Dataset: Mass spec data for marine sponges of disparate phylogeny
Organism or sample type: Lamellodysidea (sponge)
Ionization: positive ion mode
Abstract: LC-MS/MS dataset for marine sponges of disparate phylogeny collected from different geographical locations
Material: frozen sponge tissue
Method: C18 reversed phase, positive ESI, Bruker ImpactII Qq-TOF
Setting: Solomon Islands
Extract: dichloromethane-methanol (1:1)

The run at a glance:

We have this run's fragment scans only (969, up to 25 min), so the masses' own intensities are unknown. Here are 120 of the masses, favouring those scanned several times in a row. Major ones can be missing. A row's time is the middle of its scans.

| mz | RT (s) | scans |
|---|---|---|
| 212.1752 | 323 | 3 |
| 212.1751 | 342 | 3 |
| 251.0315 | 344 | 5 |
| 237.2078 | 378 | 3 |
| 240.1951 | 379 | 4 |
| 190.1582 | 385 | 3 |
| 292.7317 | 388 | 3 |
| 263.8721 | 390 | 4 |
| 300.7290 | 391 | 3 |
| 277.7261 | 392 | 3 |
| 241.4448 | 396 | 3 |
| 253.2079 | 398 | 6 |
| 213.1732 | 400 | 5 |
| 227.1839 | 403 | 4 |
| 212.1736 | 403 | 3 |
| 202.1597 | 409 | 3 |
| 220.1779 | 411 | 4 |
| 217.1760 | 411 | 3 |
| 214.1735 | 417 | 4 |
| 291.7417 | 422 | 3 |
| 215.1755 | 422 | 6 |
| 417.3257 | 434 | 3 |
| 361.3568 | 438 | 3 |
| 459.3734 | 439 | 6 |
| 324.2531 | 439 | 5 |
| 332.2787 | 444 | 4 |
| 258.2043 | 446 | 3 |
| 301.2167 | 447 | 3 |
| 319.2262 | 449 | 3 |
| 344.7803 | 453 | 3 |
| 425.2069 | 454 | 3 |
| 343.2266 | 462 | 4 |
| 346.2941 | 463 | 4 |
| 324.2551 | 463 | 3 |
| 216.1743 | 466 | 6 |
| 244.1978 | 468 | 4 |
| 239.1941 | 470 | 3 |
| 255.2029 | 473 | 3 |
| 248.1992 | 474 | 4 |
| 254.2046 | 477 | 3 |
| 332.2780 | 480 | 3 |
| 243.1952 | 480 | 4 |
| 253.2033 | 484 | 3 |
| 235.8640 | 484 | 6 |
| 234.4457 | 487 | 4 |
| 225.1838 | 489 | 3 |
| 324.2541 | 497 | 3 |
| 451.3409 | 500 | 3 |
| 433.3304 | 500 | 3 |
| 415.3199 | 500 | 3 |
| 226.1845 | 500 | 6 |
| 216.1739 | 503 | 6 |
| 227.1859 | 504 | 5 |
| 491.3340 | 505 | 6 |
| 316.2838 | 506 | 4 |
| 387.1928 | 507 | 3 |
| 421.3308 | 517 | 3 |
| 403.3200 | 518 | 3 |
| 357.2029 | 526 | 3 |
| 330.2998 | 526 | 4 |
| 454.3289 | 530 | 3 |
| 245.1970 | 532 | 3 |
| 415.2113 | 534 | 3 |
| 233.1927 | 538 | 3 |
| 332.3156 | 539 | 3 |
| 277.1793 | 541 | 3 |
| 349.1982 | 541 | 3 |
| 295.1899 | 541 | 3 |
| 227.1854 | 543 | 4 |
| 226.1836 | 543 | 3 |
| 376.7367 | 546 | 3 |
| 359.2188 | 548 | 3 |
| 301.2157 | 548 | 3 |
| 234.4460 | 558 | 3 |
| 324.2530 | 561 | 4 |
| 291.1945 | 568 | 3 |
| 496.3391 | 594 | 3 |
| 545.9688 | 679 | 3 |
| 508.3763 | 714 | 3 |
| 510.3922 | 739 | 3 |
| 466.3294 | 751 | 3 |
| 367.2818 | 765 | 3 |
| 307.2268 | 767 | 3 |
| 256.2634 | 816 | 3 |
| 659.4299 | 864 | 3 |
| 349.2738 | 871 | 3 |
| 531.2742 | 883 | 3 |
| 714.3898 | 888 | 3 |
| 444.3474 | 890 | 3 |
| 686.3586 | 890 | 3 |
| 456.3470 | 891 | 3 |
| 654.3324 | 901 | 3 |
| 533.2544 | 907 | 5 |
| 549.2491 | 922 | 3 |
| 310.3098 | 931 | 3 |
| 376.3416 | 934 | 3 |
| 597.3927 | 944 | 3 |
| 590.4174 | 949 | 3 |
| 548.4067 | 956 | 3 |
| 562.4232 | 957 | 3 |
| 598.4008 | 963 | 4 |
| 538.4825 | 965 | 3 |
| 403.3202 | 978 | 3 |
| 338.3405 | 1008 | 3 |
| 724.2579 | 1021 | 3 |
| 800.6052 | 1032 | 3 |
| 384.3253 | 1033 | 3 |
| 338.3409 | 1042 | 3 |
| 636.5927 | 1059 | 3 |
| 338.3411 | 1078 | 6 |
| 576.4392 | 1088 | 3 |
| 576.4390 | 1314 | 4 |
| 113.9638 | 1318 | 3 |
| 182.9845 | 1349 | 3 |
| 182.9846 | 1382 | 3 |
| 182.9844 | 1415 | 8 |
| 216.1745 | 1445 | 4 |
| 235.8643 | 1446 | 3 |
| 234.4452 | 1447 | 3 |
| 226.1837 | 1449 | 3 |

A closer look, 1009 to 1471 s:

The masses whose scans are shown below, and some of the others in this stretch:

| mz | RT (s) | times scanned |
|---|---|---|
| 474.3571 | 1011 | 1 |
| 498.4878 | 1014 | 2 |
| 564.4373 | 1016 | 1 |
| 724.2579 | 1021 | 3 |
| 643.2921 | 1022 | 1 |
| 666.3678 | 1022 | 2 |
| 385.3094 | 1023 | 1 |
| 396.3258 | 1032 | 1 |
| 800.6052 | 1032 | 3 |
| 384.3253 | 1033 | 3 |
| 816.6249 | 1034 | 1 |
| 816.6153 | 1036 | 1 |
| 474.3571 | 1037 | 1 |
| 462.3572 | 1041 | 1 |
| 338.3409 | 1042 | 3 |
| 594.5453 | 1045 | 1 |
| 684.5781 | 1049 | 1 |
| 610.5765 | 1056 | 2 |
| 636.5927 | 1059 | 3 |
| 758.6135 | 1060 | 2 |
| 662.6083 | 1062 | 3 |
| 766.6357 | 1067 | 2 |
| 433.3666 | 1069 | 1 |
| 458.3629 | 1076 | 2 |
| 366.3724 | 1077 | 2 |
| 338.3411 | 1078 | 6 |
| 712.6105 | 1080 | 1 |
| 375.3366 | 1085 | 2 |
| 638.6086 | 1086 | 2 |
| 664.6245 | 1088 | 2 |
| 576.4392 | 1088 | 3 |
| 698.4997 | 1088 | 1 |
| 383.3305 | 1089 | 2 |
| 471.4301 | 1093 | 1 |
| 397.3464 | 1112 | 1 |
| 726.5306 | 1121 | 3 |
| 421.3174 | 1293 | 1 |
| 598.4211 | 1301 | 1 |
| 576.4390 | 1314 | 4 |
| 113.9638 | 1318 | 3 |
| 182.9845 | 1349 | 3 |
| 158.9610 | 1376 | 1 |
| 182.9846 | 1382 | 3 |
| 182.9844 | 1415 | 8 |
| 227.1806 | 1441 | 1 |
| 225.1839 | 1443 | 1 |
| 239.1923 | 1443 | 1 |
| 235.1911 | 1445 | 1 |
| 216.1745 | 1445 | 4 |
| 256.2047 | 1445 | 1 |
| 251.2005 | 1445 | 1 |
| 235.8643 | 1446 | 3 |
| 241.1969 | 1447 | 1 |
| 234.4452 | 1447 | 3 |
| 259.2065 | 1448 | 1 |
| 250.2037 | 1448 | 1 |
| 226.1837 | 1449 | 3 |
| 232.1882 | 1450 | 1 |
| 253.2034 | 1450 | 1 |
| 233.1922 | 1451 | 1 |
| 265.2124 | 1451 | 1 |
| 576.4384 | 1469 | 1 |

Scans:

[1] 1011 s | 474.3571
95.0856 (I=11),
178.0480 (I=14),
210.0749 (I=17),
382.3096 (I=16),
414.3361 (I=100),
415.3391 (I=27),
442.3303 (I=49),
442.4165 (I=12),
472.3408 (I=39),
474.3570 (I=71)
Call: Ion formula probably C29H48NO4+. Confidence 0.76.
Fragment ions: 474.3570 C29H48NO4+ precursor; 442.3303 C28H44NO3+ (CH4O lost); 414.3361 C27H44NO2+ (C2H4O2 lost); 382.3096 C26H40NO+ (C3H8O3 lost); 210.0749 C10H12NO4+; 95.0856 C7H11+

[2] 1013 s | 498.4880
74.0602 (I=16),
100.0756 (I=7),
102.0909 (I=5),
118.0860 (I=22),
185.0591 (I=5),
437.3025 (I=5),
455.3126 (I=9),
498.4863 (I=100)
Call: Fragments with one fitting formula: 118.0860 C5H12NO2+, 74.0602 C3H8NO+.

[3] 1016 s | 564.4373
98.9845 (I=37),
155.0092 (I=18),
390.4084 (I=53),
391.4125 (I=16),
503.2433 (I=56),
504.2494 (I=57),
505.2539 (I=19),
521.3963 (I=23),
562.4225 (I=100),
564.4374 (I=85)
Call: Ion formula probably C30H63NO6P+.

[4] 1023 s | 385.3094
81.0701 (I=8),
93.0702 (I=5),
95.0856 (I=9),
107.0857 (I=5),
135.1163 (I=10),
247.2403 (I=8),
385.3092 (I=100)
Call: Ion formula probably C26H41O2+. Confidence 0.83.
Fragment ions: 385.3092 C26H41O2+ precursor; 135.1163 C10H15+; 107.0857 C8H11+; 95.0856 C7H11+; 93.0702 C7H9+; 81.0701 C6H9+

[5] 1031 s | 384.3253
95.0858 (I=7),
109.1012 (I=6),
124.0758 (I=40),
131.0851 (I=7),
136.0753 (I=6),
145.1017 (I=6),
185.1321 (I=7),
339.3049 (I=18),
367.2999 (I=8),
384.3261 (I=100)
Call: Ion formula C26H42NO+; adduct and structure open. Confidence 0.97.
Fragment ions: 384.3261 C26H42NO+ precursor; 367.2999 C26H39O+ (NH3 lost); 339.3049 C25H39+ (CH3NO lost); 185.1321 C14H17+; 145.1017 C11H13+; 136.0753 C8H10NO+; 131.0851 C10H11+; 124.0758 C7H10NO+; 109.1012 C8H13+; 95.0858 C7H11+

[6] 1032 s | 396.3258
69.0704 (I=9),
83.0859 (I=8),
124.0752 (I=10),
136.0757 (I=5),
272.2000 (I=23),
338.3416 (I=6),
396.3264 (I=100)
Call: Ion formula C27H42NO+; adduct and structure open. Confidence 0.92.
Possible structures for C27H41NO [M+H]+ (probability): N,N-bis[(2E)-3,7-dimethylocta-2,6-dienyl]-2-methoxyaniline, COc1ccccc1N(CC=C(C)CCC=C(C)C)CC=C(C)CCC=C(C)C (0.11); CCC1CCC(C)C(N2CCC(c3cc(C#CCC(C)C)ccc3OC)CC2)C1 (0.03); other (0.86)
Fragment ions: 396.3264 C27H42NO+ precursor; 272.2000 C18H26NO+; 136.0757 C8H10NO+; 124.0752 C7H10NO+; 83.0859 C6H11+; 69.0704 C5H9+

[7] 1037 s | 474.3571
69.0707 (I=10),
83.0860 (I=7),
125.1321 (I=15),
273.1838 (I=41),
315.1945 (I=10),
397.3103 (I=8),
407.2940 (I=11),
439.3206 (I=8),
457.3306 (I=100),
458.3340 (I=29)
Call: Ion formula C29H48NO4+; adduct and structure open. Confidence 0.98.
Fragment ions: 457.3306 C29H45O4+ (NH3 lost); 439.3206 C29H43O3+ (H2O + NH3 lost); 407.2940 C28H39O2+; 397.3103 C27H41O2+ (C2H7NO2 lost); 315.1945 C20H27O3+; 273.1838 C18H25O2+; 125.1321 C9H17+; 83.0860 C6H11+; 69.0707 C5H9+

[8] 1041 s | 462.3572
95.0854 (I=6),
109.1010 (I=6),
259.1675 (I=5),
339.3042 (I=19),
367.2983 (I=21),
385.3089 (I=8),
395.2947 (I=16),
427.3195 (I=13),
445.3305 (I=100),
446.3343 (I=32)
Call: Ion formula C28H48NO4+; adduct and structure open. Confidence 0.98.
Fragment ions: 445.3305 C28H45O4+ (NH3 lost); 427.3195 C28H43O3+ (H2O + NH3 lost); 395.2947 C27H39O2+; 385.3089 C26H41O2+ (C2H7NO2 lost); 367.2983 C26H39O+; 339.3042 C25H39+; 109.1010 C8H13+; 95.0854 C7H11+

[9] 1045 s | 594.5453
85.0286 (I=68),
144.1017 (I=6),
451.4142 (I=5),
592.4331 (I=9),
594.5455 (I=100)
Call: Ion formula probably C37H72NO4+. Confidence 0.52.
Fragment ions: 594.5455 C37H72NO4+ precursor; 451.4142 C29H55O3+; 144.1017 C7H14NO2+; 85.0286 C4H5O2+

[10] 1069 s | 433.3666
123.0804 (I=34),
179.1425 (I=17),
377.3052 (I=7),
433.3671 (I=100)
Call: Ion formula probably C28H49O3+. Confidence 0.61.
Fragment ions: 433.3671 C28H49O3+ precursor; 377.3052 C24H41O3+ (C4H8 lost); 179.1425 C12H19O+; 123.0804 C8H11O+

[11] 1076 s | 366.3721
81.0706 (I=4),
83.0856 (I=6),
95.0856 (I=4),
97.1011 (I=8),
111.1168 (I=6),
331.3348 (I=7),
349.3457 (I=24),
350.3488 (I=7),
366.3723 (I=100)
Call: Ion formula C24H48NO+; adduct and structure open. Confidence 1.00.
Fragment ions: 366.3723 C24H48NO+ precursor; 349.3457 C24H45O+ (NH3 lost); 331.3348 C24H43+ (H2O + NH3 lost); 111.1168 C8H15+; 97.1011 C7H13+; 95.0856 C7H11+; 83.0856 C6H11+; 81.0706 C6H9+

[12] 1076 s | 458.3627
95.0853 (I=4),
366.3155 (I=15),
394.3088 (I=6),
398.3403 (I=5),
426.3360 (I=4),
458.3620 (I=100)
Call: C29H48NO3+; most likely C29H47NO3 as [M+H]+. No structure assigned. Confidence 0.72.
Possible structures (probability): CC(=O)OC1CCC2(C)C(=CC(=O)NC3C2CCC2(C)C(C(C)CCCC(C)C)CCC32)C1 as [M+H]+ (0.33); CC(=O)OC1CCC2(C)C3CCC4(C)C(CCC4C(C)CCCC(C)C)C3=CC(=NO)C2C1 as [M+H]+ (0.16); CC(=O)OC1CCC2(C)C3CCC4(C)C(C(C)CCCC(C)C)CCC4C3CC(=NO)C2(O)C1 as [M+H-H2O]+ (0.12); CCCC(=O)N(C)CC(C)C1CCC2C3=CCC4CC(OC(C)=O)CCC4(C)C3CCC21C as [M+H]+ (0.06); other (0.33)
Fragment ions: 458.3620 C29H48NO3+ precursor; 426.3360 C28H44NO2+ (CH4O lost); 398.3403 C27H44NO+ (C2H4O2 lost); 394.3088 C27H40NO+; 366.3155 C26H40N+ (C3H8O3 lost); 95.0853 C7H11+

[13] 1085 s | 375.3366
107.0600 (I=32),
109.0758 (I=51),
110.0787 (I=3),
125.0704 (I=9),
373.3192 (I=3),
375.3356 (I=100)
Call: Ion formula C24H43N2O+; adduct and structure open. Confidence 0.99.
Possible structures for C24H42N2O [M+H]+ (probability): N-(pyridin-3-ylmethyl)octadecanamide, CCCCCCCCCCCCCCCCCC(=O)NCc1cccnc1 (0.11); other (0.89)
Fragment ions: 375.3356 C24H43N2O+ precursor; 125.0704 C6H9N2O+; 109.0758 C6H9N2+; 107.0600 C6H7N2+

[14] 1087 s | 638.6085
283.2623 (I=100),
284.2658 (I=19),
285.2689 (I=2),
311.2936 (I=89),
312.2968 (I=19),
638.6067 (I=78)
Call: Ion formula probably C40H80NO4+. Confidence 0.85.
Fragment ions: 638.6067 C40H80NO4+ precursor; 311.2936 C20H39O2+; 283.2623 C18H35O2+

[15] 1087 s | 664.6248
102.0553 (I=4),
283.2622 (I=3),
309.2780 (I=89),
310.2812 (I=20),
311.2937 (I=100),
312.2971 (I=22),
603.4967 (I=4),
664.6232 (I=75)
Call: Formula candidates: C42H82NO4+ 0.67. Assuming C42H82NO4+: assigned ions: 311.2937 C20H39O2+, 309.2780 C20H37O2+.

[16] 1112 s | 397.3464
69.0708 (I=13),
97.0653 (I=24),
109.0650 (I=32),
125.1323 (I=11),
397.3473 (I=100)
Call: C28H45O+; most likely C28H44O as [M+H]+. No structure assigned. Confidence 0.96.
Possible structures for C28H44O [M+H]+ (probability): CC(C)C(C)C=CC(C)C1CCC2C3CCC4=CC(=O)CCC4(C)C3CCC12C (0.42); CCC(C=CCC1CCC2C3CCC4=CC(=O)CCC4(C)C3CCC12C)C(C)C (0.07); other (0.51)
Fragment ions: 397.3473 C28H45O+ precursor; 125.1323 C9H17+; 109.0650 C7H9O+; 97.0653 C6H9O+; 69.0708 C5H9+

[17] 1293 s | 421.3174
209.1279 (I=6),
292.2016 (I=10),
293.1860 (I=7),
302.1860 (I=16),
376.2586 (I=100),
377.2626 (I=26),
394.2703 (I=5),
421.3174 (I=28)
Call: Precursor loses C2H7N to 376.2586. Formula candidates: C23H41N4O3+ 0.30.

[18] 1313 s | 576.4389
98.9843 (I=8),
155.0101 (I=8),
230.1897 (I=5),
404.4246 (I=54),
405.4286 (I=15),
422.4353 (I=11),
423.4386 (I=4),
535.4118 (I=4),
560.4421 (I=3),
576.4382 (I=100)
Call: Formula C31H62NO6P ([M+H]+), rings plus double bonds: 2. No structure assigned.
Fragment ions: 576.4382 C31H63NO6P+ precursor; 535.4118 C29H60O6P+ (C2H3N lost); 422.4353 C28H56NO+; 404.4246 C28H54N+; 155.0101 C3H8O5P+; 98.9843 H4O4P+

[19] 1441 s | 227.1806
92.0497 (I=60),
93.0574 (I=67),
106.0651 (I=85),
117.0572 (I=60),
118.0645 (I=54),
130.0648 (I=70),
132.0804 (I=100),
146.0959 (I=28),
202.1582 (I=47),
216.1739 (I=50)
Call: No annotation.

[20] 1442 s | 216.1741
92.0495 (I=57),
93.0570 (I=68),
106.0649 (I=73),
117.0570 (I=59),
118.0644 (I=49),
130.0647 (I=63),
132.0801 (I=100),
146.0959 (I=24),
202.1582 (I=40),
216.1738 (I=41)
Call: C15H22N+; most likely C15H21N as [M+H]+. No structure assigned. Confidence 0.82.
Fragment ions: 118.0644 C8H8N+ (C7H14 lost); 117.0570 C8H7N+•; 106.0649 C7H8N+; 93.0570 C6H7N+•; 92.0495 C6H6N+

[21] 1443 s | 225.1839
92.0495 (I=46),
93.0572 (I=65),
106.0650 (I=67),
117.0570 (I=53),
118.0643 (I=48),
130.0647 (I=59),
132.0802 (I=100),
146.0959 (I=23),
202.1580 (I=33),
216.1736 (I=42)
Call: Unknown.

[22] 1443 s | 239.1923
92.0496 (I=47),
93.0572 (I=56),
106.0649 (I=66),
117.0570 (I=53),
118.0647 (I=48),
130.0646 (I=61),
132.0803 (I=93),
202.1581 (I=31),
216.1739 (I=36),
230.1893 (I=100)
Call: No annotation.

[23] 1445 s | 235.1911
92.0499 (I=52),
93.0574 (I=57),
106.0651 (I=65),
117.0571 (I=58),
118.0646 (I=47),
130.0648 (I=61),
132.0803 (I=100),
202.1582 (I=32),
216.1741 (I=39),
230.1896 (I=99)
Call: Fragments with one fitting formula: 118.0646 C8H8N+, 106.0651 C7H8N+, 92.0499 C6H6N+.

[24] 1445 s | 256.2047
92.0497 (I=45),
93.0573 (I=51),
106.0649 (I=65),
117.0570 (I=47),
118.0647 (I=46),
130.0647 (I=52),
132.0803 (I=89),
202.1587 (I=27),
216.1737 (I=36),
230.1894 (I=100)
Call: Formula candidates: C18H26N+ 0.56. Assuming C18H26N+: peaks explained: 118.0647 C8H8N+, 106.0649 C7H8N+, 92.0497 C6H6N+.

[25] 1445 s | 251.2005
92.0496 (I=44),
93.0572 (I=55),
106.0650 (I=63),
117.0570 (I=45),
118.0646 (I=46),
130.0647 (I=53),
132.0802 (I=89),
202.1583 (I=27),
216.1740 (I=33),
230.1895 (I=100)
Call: Unassigned.

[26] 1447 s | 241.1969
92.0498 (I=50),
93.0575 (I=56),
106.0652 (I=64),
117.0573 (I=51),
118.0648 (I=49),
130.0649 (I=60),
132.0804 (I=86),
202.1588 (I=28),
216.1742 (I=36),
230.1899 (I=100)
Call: Unassigned.

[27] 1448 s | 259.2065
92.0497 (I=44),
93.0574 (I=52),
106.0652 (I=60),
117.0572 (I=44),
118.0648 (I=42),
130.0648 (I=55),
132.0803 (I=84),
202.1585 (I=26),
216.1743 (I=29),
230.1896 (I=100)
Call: No confident match or formula.

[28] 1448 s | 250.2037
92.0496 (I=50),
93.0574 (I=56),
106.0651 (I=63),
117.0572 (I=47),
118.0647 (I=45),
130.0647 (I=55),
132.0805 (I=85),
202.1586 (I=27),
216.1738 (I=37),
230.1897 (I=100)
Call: No confident match or formula.

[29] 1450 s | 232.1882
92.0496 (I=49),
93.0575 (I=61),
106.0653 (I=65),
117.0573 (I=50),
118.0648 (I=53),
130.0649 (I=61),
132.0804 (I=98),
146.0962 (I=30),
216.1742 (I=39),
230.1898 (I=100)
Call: No annotation.

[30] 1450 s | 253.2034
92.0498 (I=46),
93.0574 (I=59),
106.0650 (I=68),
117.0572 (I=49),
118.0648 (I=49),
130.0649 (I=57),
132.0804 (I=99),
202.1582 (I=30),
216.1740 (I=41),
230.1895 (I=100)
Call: Fragments with one fitting formula: 106.0650 C7H8N+, 92.0498 C6H6N+.

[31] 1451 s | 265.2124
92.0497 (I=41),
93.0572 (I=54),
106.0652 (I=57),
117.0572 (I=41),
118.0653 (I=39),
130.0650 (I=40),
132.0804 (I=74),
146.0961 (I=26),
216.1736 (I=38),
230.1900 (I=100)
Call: Not annotated.

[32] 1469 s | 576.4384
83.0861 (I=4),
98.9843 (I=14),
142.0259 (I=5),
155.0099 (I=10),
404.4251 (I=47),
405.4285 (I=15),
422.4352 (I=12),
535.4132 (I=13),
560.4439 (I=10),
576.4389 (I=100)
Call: Fragments with one fitting formula: 83.0861 C6H11+.

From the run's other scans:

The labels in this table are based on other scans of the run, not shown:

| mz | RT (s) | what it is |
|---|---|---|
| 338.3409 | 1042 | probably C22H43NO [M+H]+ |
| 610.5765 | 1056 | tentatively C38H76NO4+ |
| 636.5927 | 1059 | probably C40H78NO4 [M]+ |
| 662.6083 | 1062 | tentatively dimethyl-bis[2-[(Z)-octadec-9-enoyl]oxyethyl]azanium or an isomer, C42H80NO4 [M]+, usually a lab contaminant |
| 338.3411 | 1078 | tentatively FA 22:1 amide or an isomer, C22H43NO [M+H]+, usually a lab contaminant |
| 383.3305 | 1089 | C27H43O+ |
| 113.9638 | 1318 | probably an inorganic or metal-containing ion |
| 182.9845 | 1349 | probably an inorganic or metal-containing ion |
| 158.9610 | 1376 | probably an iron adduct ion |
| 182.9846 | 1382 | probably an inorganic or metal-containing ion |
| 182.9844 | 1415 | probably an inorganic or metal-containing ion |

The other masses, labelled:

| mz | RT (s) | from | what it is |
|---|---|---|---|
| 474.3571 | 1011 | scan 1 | tentatively C29H48NO4+ |
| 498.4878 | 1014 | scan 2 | unassigned |
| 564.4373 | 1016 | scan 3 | tentatively C30H63NO6P+ |
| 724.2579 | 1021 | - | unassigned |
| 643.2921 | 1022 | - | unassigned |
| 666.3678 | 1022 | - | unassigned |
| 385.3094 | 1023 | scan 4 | tentatively C26H41O2+ |
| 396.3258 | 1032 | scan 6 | C27H42NO+ |
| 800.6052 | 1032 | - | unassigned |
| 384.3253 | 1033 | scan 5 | C26H42NO+ |
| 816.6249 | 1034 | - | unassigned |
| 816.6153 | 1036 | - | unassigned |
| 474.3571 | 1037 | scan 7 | C29H48NO4+ |
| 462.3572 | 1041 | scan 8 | C28H48NO4+ |
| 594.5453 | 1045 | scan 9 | tentatively C37H72NO4+ |
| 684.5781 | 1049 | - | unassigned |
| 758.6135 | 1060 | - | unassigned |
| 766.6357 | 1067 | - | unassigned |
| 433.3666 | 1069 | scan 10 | tentatively C28H49O3+ |
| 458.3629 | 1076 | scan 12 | probably C29H47NO3 [M+H]+ |
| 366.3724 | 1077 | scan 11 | C24H48NO+ |
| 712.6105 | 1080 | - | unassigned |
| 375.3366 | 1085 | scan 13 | C24H43N2O+ |
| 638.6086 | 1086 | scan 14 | tentatively C40H80NO4+ |
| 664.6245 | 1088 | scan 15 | unassigned |
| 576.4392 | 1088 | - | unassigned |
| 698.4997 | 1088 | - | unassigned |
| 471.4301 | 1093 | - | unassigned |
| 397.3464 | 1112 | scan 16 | probably C28H44O [M+H]+ |
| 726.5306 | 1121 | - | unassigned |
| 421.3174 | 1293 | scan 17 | unassigned |
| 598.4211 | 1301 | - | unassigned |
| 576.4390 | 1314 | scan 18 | probably C31H62NO6P [M+H]+ |
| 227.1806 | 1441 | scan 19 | unassigned |
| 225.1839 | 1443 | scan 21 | unassigned |
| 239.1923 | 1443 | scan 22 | unassigned |
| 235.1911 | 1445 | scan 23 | unassigned |
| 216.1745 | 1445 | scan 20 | probably C15H21N [M+H]+ |
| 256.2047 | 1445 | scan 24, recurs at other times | unassigned (perhaps background, or a peak's tail) |
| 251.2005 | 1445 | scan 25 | unassigned |
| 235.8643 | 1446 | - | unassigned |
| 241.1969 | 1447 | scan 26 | unassigned |
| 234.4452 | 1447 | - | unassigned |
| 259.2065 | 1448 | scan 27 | unassigned |
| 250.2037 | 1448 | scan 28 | unassigned |
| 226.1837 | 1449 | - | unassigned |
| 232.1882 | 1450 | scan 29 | unassigned |
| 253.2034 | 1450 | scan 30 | unassigned |
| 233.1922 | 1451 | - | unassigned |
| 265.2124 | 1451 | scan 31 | unassigned |
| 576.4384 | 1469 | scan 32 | unassigned |